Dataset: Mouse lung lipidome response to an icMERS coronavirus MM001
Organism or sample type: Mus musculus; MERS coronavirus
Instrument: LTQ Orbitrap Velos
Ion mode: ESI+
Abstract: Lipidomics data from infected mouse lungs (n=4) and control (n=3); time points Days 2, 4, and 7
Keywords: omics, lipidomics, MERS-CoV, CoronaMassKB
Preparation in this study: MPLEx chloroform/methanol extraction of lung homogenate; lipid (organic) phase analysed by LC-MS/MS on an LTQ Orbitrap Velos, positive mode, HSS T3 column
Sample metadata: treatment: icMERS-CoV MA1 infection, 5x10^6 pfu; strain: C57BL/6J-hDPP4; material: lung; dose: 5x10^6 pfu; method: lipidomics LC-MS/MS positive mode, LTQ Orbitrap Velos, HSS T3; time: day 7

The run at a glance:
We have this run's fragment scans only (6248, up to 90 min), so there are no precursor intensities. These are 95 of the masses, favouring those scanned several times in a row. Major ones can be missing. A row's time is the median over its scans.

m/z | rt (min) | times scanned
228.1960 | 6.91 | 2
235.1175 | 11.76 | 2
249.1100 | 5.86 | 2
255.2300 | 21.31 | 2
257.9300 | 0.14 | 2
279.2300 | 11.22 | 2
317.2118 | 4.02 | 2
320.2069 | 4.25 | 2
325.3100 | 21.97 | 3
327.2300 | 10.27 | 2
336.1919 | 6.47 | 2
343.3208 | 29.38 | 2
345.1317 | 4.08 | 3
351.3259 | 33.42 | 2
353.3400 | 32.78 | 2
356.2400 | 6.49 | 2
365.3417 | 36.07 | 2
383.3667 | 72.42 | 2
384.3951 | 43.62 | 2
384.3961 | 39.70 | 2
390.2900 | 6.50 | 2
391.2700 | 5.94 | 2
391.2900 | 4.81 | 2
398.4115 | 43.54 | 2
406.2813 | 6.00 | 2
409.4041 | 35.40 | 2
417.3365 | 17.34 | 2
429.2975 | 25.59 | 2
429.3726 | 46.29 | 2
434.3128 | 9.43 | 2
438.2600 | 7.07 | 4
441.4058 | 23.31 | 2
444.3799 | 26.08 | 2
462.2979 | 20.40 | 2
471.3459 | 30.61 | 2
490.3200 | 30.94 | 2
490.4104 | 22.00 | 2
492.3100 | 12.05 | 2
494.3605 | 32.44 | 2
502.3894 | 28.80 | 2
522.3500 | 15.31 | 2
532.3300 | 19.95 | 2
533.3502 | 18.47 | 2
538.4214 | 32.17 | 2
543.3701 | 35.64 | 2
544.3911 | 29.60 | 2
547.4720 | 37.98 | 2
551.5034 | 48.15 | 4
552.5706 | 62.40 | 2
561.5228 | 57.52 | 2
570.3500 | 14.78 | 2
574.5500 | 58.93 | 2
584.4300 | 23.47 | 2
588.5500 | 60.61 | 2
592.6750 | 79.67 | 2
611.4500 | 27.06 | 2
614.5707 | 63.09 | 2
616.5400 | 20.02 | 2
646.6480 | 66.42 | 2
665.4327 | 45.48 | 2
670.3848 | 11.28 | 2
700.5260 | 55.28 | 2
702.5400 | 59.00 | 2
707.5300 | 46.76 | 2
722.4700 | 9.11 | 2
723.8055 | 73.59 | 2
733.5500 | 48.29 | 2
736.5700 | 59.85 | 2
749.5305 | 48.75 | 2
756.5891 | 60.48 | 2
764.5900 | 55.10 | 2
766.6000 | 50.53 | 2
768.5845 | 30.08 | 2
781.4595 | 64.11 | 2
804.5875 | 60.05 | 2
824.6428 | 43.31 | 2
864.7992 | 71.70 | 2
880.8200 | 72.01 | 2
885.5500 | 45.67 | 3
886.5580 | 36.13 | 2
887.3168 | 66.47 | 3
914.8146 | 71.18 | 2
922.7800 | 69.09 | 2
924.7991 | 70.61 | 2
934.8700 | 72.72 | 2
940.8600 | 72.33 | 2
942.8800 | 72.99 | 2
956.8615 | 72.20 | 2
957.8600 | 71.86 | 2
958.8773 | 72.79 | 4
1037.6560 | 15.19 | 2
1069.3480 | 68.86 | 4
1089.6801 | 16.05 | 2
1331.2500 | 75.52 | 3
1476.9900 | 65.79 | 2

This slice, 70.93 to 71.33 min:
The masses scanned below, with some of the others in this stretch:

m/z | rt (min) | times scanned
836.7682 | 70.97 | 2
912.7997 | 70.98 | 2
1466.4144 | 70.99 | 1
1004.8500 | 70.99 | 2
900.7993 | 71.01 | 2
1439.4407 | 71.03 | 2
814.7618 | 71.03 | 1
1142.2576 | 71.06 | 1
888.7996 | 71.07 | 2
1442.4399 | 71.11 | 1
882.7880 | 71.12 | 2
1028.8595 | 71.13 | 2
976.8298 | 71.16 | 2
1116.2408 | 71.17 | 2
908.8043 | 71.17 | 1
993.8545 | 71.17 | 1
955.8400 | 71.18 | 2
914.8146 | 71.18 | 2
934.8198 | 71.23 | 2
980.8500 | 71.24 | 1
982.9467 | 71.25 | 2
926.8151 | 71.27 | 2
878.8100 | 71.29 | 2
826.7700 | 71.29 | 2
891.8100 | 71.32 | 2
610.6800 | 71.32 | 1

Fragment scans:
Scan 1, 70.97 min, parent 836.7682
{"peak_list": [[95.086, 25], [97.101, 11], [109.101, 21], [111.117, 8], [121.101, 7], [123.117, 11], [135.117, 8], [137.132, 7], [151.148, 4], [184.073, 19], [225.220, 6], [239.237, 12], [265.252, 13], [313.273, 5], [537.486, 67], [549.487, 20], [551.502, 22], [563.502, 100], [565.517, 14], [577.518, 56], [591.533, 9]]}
triacylglycerol; TG 49:1; C52H98O6; [M+NH4]+.
Peak assignments:
591.533 C38H71O4+
577.518 C37H69O4+
565.517 C36H69O4+
563.502 C36H67O4+
551.502 C35H67O4+
549.487 C35H65O4+
537.486 C34H65O4+
313.273 C19H37O3+
265.252 C18H33O+
239.237 C16H31O+
225.220 C15H29O+
151.148 C11H19+
137.132 C10H17+
135.117 C10H15+
123.117 C9H15+
121.101 C9H13+
111.117 C8H15+
109.101 C8H13+
97.101 C7H13+
95.086 C7H11+

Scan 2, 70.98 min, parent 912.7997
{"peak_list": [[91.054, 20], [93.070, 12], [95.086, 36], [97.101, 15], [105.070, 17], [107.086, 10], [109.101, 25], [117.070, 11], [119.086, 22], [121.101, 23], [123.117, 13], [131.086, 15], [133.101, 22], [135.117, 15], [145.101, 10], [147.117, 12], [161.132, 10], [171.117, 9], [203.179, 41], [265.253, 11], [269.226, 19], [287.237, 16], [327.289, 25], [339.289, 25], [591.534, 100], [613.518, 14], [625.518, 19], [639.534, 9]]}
Level 3: TG 55:5 | C58H102O6 | [M+NH4]+.
Peak assignments:
639.534 C42H71O4+
625.518 C41H69O4+
613.518 C40H69O4+
591.534 C38H71O4+
339.289 C21H39O3+
327.289 C20H39O3+
287.237 C20H31O+
269.226 C20H29+
265.253 C18H33O+
203.179 C15H23+
171.117 C13H15+
161.132 C12H17+
147.117 C11H15+
145.101 C11H13+
135.117 C10H15+
133.101 C10H13+
131.086 C10H11+
123.117 C9H15+
121.101 C9H13+
119.086 C9H11+
117.070 C9H9+
109.101 C8H13+
107.086 C8H11+
105.070 C8H9+
97.101 C7H13+
95.086 C7H11+
93.070 C7H9+
91.054 C7H7+

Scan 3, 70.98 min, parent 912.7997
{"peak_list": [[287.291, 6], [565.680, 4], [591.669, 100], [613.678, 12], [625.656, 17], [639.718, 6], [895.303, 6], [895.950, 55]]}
Tentative composition C58H106NO6+. Confidence 0.82.
Peak assignments:
625.656 C44H83N+•

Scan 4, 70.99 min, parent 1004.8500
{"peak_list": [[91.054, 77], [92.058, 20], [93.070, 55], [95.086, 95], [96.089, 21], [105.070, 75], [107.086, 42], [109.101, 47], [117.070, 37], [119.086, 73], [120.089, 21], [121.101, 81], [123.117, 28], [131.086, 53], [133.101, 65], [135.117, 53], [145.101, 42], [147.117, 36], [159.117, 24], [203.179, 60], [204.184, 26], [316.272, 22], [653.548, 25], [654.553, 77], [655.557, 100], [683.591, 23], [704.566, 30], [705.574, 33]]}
By mass alone: 159.117 C12H15+, 147.117 C11H15+, 145.101 C11H13+, 135.117 C10H15+, 133.101 C10H13+, 131.086 C10H11+, 123.117 C9H15+, 121.101 C9H13+, 119.086 C9H11+, 117.070 C9H9+, 109.101 C8H13+, 107.086 C8H11+, 105.070 C8H9+, 95.086 C7H11+, 93.070 C7H9+, 91.054 C7H7+. Often a marker: 91.054 (benzyl or tropylium); isomers are possible.

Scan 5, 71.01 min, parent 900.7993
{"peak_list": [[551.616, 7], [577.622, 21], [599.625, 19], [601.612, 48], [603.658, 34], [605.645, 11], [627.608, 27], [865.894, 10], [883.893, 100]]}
Tentative composition C57H106NO6+. Much of the strong signal is not assigned to this ion.

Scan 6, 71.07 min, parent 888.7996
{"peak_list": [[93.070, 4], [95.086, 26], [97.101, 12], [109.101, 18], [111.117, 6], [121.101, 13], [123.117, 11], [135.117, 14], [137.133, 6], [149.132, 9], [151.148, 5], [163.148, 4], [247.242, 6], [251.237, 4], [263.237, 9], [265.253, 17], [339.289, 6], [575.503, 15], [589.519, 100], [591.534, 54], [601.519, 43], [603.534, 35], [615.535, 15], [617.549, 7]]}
Lipid: TG 53:3 (C56H102O6, [M+NH4]+).
Peak assignments:
617.549 C40H73O4+
615.535 C40H71O4+
603.534 C39H71O4+
601.519 C39H69O4+
591.534 C38H71O4+
589.519 C38H69O4+
575.503 C37H67O4+
339.289 C21H39O3+
265.253 C18H33O+
263.237 C18H31O+
251.237 C17H31O+
247.242 C18H31+
163.148 C12H19+
151.148 C11H19+
149.132 C11H17+
137.133 C10H17+
135.117 C10H15+
123.117 C9H15+
121.101 C9H13+
111.117 C8H15+
109.101 C8H13+
97.101 C7H13+
95.086 C7H11+
93.070 C7H9+

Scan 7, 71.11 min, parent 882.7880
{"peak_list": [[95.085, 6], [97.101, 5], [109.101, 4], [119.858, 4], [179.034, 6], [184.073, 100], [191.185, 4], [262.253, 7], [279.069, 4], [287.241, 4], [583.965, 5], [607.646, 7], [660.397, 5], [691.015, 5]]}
By mass alone: 97.101 C7H13+, 95.085 C7H11+.

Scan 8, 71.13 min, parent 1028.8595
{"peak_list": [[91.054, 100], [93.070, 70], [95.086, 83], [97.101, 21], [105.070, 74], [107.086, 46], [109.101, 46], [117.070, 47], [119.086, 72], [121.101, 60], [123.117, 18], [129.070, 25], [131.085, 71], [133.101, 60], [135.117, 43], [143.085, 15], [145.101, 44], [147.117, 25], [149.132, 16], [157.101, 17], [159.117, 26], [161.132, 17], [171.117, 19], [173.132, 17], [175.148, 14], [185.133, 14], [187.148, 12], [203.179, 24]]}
Tentative composition C67H114NO6+.
Peak assignments:
203.179 C15H23+
187.148 C14H19+
185.133 C14H17+
175.148 C13H19+
173.132 C13H17+
171.117 C13H15+
161.132 C12H17+
159.117 C12H15+
157.101 C12H13+
149.132 C11H17+
147.117 C11H15+
145.101 C11H13+
143.085 C11H11+
135.117 C10H15+
133.101 C10H13+
131.085 C10H11+
129.070 C10H9+
123.117 C9H15+
121.101 C9H13+
119.086 C9H11+
117.070 C9H9+
109.101 C8H13+
107.086 C8H11+
105.070 C8H9+
97.101 C7H13+
95.086 C7H11+
93.070 C7H9+
91.054 C7H7+

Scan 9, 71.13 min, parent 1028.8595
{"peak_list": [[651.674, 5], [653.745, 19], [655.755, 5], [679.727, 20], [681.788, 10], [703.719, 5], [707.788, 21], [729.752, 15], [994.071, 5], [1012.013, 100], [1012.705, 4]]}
Tentative composition C67H114NO6+. A better scan would help confirm this. Much of the strong signal is not assigned to this ion.

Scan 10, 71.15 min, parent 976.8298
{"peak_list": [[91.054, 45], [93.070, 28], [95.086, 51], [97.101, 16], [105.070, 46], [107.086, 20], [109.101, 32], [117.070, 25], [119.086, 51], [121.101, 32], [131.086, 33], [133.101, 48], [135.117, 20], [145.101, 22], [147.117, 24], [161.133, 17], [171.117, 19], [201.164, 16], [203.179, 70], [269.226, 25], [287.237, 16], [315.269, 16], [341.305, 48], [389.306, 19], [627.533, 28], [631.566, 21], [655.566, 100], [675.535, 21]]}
[M+NH4]+ of TG 60:8, C63H106O6 (rule-based lipid annotation).
Peak assignments:
675.535 C45H71O4+
655.566 C43H75O4+
631.566 C41H75O4+
627.533 C41H71O4+
389.306 C25H41O3+
341.305 C21H41O3+
315.269 C22H35O+
287.237 C20H31O+
269.226 C20H29+
203.179 C15H23+
201.164 C15H21+
171.117 C13H15+
161.133 C12H17+
147.117 C11H15+
145.101 C11H13+
135.117 C10H15+
133.101 C10H13+
131.086 C10H11+
121.101 C9H13+
119.086 C9H11+
117.070 C9H9+
109.101 C8H13+
107.086 C8H11+
105.070 C8H9+
97.101 C7H13+
95.086 C7H11+
93.070 C7H9+
91.054 C7H7+

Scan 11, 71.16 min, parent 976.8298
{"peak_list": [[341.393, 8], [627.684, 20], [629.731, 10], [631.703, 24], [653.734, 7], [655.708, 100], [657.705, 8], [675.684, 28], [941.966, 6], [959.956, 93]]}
Tentative composition C63H110NO6+. Confidence 0.87.
Peak assignments:
675.684 C49H87+
655.708 C47H91+
627.684 C45H87+

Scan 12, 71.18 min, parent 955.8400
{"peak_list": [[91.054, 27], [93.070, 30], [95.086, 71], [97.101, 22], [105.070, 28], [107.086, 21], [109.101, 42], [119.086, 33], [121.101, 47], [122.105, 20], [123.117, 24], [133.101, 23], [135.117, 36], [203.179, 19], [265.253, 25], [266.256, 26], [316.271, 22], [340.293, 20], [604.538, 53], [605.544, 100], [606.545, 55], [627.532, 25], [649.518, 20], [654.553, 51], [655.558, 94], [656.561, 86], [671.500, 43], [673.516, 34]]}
Ion formula C60H111N2O6+; adduct and structure open. Another ion of the same compound would help confirm this. Confidence 0.95.
Peak assignments:
673.516 C40H69N2O6+
656.561 C42H74NO4+
655.558 C38H75N2O6+
649.518 C38H69N2O6+
606.545 C38H72NO4+
605.544 C34H73N2O6+
265.253 C18H33O+
203.179 C15H23+
135.117 C10H15+
133.101 C10H13+
123.117 C9H15+
121.101 C9H13+
119.086 C9H11+
109.101 C8H13+
107.086 C8H11+
105.070 C8H9+
97.101 C7H13+
95.086 C7H11+
93.070 C7H9+
91.054 C7H7+

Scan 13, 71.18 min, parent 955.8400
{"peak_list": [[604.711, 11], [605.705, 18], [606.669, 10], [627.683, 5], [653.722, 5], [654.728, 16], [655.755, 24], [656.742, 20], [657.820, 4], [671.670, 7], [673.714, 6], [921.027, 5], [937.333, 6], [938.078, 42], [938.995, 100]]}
Tentative composition C60H111N2O6+. Another ion of the same compound would help confirm this.

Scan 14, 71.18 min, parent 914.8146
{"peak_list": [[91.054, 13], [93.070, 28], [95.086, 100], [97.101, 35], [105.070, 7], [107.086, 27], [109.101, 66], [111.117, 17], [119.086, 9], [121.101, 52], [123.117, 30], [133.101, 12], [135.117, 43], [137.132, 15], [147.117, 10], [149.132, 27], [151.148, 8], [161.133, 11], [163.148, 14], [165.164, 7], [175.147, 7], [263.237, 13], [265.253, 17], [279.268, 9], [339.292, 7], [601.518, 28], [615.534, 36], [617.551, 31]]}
[M+NH4]+ of TG 55:4, C58H104O6 (rule-based lipid annotation). Only the total of carbons and double bonds is known.
Peak assignments:
617.551 C40H73O4+
615.534 C40H71O4+
601.518 C39H69O4+
279.268 C19H35O+
265.253 C18H33O+
263.237 C18H31O+
175.147 C13H19+
165.164 C12H21+
163.148 C12H19+
161.133 C12H17+
151.148 C11H19+
149.132 C11H17+
147.117 C11H15+
137.132 C10H17+
135.117 C10H15+
133.101 C10H13+
123.117 C9H15+
121.101 C9H13+
119.086 C9H11+
111.117 C8H15+
109.101 C8H13+
107.086 C8H11+
105.070 C8H9+
97.101 C7H13+
95.086 C7H11+
93.070 C7H9+
91.054 C7H7+

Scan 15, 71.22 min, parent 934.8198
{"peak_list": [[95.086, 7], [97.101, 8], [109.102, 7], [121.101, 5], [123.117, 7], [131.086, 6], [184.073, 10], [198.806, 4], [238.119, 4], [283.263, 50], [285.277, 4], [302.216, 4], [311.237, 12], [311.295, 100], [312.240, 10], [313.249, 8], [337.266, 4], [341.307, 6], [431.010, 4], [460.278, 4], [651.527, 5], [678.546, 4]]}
By mass alone: 131.086 C10H11+, 123.117 C9H15+, 109.102 C8H13+, 97.101 C7H13+, 95.086 C7H11+.

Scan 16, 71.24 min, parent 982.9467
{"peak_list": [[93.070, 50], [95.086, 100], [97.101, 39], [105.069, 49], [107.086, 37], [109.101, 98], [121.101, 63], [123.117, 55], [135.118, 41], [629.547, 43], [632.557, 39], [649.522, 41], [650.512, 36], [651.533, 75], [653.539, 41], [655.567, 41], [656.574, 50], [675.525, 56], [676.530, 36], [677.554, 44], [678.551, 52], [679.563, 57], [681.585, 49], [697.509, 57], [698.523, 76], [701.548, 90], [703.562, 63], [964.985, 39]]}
By mass alone: 135.118 C10H15+, 123.117 C9H15+, 121.101 C9H13+, 109.101 C8H13+, 107.086 C8H11+, 97.101 C7H13+, 95.086 C7H11+, 93.070 C7H9+.

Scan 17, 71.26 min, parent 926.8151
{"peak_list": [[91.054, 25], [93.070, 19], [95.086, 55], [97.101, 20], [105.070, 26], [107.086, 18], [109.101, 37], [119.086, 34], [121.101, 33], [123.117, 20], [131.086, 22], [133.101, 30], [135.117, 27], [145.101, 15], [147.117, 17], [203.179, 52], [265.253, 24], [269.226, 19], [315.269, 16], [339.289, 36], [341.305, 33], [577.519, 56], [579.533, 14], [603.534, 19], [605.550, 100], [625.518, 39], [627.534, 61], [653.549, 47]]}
[M+NH4]+ of TG 56:5, C59H104O6 (rule-based lipid annotation).
Peak assignments:
653.549 C43H73O4+
627.534 C41H71O4+
625.518 C41H69O4+
605.550 C39H73O4+
603.534 C39H71O4+
579.533 C37H71O4+
577.519 C37H69O4+
341.305 C21H41O3+
339.289 C21H39O3+
315.269 C22H35O+
269.226 C20H29+
265.253 C18H33O+
203.179 C15H23+
147.117 C11H15+
145.101 C11H13+
135.117 C10H15+
133.101 C10H13+
131.086 C10H11+
123.117 C9H15+
121.101 C9H13+
119.086 C9H11+
109.101 C8H13+
107.086 C8H11+
105.070 C8H9+
97.101 C7H13+
95.086 C7H11+
93.070 C7H9+
91.054 C7H7+

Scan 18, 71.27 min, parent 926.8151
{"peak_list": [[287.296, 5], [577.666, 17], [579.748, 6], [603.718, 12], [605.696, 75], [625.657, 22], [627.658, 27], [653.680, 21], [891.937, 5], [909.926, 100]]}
Tentative composition C59H108NO6+.

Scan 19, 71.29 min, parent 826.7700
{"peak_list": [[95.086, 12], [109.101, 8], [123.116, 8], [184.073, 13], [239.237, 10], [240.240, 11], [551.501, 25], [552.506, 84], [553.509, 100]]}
By mass alone: 109.101 C8H13+, 95.086 C7H11+.

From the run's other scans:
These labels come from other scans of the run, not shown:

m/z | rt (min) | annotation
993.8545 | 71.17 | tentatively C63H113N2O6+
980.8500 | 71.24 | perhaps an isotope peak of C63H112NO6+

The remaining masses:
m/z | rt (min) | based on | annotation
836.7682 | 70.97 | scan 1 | TG 49:1, C52H98O6 [M+NH4]+
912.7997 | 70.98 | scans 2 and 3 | TG 55:5, C58H102O6 [M+NH4]+
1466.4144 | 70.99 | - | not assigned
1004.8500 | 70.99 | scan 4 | not assigned
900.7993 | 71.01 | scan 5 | tentatively C57H106NO6+ (the spectrum may be mixed)
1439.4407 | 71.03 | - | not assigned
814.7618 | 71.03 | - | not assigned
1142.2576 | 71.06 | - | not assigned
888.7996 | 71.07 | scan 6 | TG 53:3, C56H102O6 [M+NH4]+
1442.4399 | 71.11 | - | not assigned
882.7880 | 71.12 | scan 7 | not assigned
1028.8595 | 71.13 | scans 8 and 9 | tentatively C67H114NO6+
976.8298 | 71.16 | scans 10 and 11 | TG 60:8, C63H106O6 [M+NH4]+
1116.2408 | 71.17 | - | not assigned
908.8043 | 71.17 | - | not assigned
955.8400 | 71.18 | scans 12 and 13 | probably C60H111N2O6+
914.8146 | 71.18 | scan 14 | TG 55:4, C58H104O6 [M+NH4]+
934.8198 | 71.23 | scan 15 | not assigned
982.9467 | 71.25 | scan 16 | not assigned
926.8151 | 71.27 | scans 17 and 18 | TG 56:5, C59H104O6 [M+NH4]+
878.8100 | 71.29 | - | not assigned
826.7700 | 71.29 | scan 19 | not assigned
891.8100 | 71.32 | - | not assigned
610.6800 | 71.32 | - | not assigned